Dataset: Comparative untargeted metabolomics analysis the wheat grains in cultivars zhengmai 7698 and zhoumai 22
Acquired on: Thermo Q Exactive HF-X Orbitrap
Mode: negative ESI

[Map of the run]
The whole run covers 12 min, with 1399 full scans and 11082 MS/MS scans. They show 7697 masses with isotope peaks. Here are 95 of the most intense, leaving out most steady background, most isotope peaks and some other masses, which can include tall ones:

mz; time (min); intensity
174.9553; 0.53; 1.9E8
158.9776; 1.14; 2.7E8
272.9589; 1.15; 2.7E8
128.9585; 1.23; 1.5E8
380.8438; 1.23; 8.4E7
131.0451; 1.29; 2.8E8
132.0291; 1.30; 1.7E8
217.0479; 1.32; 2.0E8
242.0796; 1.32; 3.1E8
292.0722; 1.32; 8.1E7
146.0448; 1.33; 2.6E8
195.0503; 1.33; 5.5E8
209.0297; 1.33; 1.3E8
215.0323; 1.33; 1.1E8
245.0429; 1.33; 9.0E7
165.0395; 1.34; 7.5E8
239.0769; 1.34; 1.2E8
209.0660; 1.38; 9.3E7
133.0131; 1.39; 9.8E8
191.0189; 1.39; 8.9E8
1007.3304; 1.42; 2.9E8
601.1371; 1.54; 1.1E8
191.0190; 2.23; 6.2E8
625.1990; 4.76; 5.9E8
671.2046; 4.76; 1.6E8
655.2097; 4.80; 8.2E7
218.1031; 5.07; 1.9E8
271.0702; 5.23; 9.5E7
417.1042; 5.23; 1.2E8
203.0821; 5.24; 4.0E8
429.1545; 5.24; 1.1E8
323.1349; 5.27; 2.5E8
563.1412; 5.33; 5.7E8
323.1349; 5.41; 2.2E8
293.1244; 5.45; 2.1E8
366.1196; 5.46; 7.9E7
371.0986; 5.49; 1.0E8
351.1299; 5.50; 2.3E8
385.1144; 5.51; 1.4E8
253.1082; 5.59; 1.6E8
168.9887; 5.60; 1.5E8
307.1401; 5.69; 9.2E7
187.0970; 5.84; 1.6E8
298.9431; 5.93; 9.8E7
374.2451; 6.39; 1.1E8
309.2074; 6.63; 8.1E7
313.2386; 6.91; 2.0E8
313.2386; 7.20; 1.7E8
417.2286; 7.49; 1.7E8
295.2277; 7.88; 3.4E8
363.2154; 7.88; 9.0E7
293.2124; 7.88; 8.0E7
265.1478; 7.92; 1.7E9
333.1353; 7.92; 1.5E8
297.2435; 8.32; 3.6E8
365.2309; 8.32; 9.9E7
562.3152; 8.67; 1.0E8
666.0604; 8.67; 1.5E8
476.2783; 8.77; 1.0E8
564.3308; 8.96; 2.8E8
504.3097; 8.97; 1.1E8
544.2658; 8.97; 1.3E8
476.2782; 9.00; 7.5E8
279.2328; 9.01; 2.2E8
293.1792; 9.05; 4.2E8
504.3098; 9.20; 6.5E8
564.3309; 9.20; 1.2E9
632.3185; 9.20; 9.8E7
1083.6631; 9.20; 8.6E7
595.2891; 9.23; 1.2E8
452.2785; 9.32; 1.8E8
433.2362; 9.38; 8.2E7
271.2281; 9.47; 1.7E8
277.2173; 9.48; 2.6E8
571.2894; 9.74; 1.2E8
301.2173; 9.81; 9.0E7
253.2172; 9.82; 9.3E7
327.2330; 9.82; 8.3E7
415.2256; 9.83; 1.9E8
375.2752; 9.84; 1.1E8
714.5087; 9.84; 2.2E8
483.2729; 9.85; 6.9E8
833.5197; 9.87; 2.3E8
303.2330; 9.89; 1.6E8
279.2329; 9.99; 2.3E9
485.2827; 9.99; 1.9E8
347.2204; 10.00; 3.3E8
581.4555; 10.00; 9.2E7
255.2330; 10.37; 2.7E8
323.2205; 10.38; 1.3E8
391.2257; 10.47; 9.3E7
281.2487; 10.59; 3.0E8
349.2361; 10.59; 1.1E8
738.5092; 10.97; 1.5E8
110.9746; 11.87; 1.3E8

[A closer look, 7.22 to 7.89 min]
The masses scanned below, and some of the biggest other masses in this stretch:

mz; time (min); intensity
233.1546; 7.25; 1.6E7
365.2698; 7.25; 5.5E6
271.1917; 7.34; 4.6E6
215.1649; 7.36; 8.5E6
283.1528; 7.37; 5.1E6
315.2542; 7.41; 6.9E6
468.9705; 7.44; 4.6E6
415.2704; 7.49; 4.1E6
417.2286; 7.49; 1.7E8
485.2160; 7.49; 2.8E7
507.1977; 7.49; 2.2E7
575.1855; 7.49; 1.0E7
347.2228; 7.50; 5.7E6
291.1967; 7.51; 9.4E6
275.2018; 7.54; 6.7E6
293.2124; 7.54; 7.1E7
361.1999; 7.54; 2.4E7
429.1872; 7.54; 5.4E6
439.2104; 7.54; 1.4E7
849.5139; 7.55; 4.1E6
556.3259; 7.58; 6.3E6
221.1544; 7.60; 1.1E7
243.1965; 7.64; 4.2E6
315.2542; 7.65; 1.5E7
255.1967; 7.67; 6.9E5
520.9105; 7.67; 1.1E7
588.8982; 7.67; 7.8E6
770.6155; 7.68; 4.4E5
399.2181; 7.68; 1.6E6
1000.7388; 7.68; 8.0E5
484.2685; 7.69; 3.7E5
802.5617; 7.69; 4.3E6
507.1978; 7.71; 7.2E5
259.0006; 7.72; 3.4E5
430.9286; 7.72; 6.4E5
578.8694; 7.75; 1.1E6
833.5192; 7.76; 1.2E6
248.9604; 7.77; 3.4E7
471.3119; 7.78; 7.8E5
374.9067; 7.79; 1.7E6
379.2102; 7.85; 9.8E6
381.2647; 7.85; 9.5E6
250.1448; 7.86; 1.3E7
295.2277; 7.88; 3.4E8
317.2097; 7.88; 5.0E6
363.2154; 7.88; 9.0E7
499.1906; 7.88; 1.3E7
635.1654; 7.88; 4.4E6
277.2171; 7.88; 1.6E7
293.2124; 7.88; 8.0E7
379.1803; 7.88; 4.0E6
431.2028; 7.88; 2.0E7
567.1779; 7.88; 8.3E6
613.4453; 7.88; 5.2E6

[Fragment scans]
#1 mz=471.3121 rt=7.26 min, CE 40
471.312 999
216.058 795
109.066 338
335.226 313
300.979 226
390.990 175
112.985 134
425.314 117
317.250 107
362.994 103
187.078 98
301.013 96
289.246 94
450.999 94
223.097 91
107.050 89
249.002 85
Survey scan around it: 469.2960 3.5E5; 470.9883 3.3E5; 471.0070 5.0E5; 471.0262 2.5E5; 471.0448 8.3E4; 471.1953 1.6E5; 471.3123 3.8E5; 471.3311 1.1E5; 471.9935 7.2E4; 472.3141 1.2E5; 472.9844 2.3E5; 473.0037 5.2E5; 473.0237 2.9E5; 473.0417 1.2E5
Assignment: No formula scored well. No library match. The spectrum may be mixed.

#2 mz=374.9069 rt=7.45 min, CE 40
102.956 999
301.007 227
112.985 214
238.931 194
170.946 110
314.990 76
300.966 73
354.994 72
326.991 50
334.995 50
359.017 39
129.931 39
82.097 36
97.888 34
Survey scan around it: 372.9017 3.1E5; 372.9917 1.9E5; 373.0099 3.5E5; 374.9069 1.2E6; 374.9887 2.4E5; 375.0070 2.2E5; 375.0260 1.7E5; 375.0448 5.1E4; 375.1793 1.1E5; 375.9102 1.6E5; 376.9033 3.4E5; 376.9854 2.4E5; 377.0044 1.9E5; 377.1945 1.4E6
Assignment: Probably not a sample metabolite as such: salt cluster ion, C5H5O10ClNa5-. A better scan would help confirm this. (p = 0.95)

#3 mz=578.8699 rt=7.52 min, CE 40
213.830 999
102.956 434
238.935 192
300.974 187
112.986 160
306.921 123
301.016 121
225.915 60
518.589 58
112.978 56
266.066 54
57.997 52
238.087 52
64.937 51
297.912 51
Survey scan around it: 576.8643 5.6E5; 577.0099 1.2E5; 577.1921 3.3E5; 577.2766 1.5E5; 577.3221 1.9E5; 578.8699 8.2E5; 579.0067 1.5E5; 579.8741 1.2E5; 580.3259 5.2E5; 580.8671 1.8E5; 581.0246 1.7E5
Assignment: Likely inorganic or metal-containing ion. (p = 0.65)

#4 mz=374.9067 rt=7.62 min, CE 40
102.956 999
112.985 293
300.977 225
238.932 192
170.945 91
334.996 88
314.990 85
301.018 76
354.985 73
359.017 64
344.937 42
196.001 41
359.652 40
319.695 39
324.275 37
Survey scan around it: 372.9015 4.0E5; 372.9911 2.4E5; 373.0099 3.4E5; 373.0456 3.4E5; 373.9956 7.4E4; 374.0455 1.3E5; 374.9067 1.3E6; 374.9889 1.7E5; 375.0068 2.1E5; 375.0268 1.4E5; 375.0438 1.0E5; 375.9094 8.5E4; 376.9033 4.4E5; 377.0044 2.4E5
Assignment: Probably not a sample metabolite as such: salt cluster ion, C5H5O10ClNa5-. A better scan would help confirm this. (p = 0.95)

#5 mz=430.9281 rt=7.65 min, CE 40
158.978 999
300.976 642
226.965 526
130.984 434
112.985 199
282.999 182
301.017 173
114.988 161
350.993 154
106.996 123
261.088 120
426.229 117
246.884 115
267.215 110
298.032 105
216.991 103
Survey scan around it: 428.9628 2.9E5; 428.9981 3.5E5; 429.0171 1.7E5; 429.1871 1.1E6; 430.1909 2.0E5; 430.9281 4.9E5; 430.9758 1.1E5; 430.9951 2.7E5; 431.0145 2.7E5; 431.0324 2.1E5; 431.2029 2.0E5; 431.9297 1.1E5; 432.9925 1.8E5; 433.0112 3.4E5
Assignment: Likely inorganic or metal-containing ion. A better scan would help confirm this. (p = 0.78) The spectrum may be mixed.

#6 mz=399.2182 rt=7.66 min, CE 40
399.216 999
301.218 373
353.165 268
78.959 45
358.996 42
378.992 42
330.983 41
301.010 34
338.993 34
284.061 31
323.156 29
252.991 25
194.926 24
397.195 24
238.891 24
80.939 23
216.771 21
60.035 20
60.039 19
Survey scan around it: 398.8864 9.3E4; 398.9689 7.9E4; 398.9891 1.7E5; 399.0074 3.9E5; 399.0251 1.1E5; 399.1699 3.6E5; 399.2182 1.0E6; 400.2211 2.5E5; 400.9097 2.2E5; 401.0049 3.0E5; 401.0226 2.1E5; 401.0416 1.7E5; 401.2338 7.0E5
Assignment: Best ion formula, uncertain: C24H31O5-. Another ion of the same compound would help confirm this. The spectrum may be mixed.

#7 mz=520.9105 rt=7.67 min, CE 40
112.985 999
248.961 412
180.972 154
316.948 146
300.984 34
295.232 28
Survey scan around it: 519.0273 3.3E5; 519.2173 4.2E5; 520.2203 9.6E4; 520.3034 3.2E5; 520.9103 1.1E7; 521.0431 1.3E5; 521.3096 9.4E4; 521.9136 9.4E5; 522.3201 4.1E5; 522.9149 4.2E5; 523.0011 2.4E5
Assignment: Likely inorganic or metal-containing ion. (p = 0.80)

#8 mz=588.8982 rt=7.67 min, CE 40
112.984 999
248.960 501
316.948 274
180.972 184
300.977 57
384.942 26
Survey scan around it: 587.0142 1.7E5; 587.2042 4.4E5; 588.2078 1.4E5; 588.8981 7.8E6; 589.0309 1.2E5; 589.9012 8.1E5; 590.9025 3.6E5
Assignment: Likely inorganic or metal-containing ion. (p = 0.80)

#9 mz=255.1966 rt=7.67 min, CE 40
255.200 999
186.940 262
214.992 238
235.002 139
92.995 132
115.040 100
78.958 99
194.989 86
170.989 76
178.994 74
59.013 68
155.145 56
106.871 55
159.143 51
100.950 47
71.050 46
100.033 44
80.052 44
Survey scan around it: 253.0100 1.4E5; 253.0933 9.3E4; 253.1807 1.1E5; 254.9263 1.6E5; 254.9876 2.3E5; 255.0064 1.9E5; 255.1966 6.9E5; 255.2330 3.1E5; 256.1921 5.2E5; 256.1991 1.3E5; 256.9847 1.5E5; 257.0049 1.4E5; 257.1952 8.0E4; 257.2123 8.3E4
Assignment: No formula scored well. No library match. The spectrum may be mixed.

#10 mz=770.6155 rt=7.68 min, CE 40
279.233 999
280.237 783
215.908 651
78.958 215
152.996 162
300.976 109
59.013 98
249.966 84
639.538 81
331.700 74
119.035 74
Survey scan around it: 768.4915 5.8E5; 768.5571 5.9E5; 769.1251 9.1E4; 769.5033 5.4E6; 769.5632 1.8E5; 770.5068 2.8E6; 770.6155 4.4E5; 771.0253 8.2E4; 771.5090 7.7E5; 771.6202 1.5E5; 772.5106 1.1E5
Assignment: Best ion formula, uncertain: C44H84NO9-. A better scan would help confirm this. Much of the strong signal is not assigned to this ion. The spectrum may be mixed.

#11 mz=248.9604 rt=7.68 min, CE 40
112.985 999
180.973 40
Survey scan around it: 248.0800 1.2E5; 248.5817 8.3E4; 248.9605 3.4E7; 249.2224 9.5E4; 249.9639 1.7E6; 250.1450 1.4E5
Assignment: Probably not a sample metabolite as such: salt cluster ion, C4O4F6Na-. (p = 0.97)

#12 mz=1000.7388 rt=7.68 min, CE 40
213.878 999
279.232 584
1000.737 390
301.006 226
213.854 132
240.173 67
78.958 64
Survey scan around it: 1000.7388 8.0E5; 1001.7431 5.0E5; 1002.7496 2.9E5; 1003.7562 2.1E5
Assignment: Best ion formula, uncertain: C59H103NO9P-.

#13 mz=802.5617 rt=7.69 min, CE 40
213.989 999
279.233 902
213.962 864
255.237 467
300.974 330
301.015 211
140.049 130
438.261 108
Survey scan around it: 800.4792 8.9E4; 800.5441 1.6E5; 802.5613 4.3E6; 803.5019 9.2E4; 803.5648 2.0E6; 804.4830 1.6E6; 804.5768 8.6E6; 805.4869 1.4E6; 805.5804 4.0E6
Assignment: Likely formula C42H80NO8P ([M+HCOO]-, ion C43H81NO10P-).

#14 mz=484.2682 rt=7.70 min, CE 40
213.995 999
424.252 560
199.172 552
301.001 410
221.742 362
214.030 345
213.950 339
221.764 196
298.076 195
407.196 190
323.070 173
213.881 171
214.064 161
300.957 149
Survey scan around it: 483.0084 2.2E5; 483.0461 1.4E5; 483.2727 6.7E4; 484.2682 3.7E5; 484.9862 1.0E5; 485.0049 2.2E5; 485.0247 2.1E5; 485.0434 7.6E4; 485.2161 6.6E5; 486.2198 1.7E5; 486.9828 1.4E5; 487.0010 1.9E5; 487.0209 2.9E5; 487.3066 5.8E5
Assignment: Best ion formula, uncertain: C21H43NO9P-. Much of the strong signal is not assigned to this ion.

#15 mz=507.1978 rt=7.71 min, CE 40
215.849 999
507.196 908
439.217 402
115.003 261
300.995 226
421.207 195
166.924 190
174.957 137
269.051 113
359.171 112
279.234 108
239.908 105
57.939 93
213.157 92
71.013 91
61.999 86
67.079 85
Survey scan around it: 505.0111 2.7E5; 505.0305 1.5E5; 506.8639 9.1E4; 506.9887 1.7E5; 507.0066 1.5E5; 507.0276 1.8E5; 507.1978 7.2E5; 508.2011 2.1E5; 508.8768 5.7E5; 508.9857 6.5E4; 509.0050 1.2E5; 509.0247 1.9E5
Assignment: No formula scored well. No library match.

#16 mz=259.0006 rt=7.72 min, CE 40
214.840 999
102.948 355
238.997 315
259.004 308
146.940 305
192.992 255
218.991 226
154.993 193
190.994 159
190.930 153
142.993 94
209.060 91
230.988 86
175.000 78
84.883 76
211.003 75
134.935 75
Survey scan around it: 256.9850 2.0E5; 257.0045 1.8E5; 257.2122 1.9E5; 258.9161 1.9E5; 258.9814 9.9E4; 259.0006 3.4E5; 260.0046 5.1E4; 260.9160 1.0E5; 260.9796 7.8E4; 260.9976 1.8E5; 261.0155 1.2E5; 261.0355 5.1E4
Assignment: Probably not a sample metabolite as such: copper adduct ion, CuC6H11N3O3Na-. (p = 0.67)

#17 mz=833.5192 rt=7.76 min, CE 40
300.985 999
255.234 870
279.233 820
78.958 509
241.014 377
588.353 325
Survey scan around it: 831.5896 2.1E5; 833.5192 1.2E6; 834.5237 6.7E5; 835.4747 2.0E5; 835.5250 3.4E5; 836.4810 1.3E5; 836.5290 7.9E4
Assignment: The ion is C43H78O13P-.

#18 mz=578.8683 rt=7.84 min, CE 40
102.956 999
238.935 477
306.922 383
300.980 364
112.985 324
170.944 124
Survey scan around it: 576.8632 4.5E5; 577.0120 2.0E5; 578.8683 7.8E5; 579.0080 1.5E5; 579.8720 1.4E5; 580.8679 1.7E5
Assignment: Likely inorganic or metal-containing ion. (p = 0.80)

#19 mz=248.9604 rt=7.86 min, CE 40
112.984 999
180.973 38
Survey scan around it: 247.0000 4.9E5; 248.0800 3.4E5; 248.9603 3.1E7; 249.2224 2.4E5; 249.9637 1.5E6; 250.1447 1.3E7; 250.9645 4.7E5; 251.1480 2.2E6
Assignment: Probably not a sample metabolite as such: salt cluster ion, C4O4F6Na-. (p = 0.97)

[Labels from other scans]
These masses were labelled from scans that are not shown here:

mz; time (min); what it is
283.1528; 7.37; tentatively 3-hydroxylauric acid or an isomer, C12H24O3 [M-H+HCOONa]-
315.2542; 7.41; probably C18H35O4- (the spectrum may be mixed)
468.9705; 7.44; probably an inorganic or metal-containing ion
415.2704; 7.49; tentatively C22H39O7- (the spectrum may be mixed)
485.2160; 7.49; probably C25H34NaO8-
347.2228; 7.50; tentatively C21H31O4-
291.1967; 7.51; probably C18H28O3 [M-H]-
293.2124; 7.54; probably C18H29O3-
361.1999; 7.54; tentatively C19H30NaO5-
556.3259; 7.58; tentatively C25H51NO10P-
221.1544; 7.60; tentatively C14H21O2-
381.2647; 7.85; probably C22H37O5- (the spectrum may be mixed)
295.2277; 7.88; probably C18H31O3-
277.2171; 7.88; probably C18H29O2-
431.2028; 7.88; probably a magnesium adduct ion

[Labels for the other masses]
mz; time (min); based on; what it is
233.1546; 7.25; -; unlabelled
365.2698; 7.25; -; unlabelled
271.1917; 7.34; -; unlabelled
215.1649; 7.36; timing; probably [M-H]- of the molecule that gives 283.1528 (tentatively 3-hydroxylauric acid or an isomer)
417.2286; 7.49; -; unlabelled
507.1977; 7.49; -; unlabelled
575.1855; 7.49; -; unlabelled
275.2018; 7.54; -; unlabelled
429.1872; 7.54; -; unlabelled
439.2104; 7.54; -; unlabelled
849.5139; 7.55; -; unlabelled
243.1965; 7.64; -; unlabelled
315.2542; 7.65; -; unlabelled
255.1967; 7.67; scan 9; unlabelled
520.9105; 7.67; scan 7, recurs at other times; probably an inorganic or metal-containing ion (perhaps background, or a peak's tail)
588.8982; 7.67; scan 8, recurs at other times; probably an inorganic or metal-containing ion (perhaps background, or a peak's tail)
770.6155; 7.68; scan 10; tentatively C44H84NO9- (the spectrum may be mixed)
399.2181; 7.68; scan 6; tentatively C24H31O5- (the spectrum may be mixed)
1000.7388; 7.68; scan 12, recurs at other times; tentatively C59H103NO9P- (perhaps background, or a peak's tail)
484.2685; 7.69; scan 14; tentatively C21H43NO9P- (the spectrum may be mixed)
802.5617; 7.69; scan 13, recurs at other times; probably C42H80NO8P [M+HCOO]- (perhaps background, or a peak's tail)
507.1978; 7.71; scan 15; unlabelled
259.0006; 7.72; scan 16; probably a copper adduct ion
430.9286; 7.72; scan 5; probably an inorganic or metal-containing ion
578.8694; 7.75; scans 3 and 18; probably an inorganic or metal-containing ion
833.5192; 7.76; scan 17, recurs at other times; probably C43H78O13P- (perhaps background, or a peak's tail)
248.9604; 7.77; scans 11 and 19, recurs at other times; probably a salt cluster ion (perhaps background, or a peak's tail)
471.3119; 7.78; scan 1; unlabelled
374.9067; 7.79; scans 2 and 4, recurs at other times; probably a salt cluster ion (perhaps background, or a peak's tail)
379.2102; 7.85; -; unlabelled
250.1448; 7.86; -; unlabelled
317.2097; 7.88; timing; probably [M+Na-2H]- of the molecule that gives 295.2277 (C18H32O3)
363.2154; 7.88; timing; probably [M-H+HCOONa]- of the molecule that gives 295.2277 (C18H32O3)
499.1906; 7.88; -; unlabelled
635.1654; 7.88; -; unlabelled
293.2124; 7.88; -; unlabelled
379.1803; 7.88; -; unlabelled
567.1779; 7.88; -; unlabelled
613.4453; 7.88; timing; probably [2M+Na-2H]- of the molecule that gives 295.2277 (C18H32O3)

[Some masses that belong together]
- At 7.37 min, 2 masses probably come from one molecule, tentatively 3-hydroxylauric acid or an isomer (C12H24O3): 283.1528 [M-H+HCOONa]- and 215.1649 [M-H]-.
- At 7.88 min, 4 masses probably come from one molecule, C18H32O3: 295.2277 [M-H]-, 317.2097 [M+Na-2H]-, 363.2154 [M-H+HCOONa]- and 613.4453 [2M+Na-2H]-.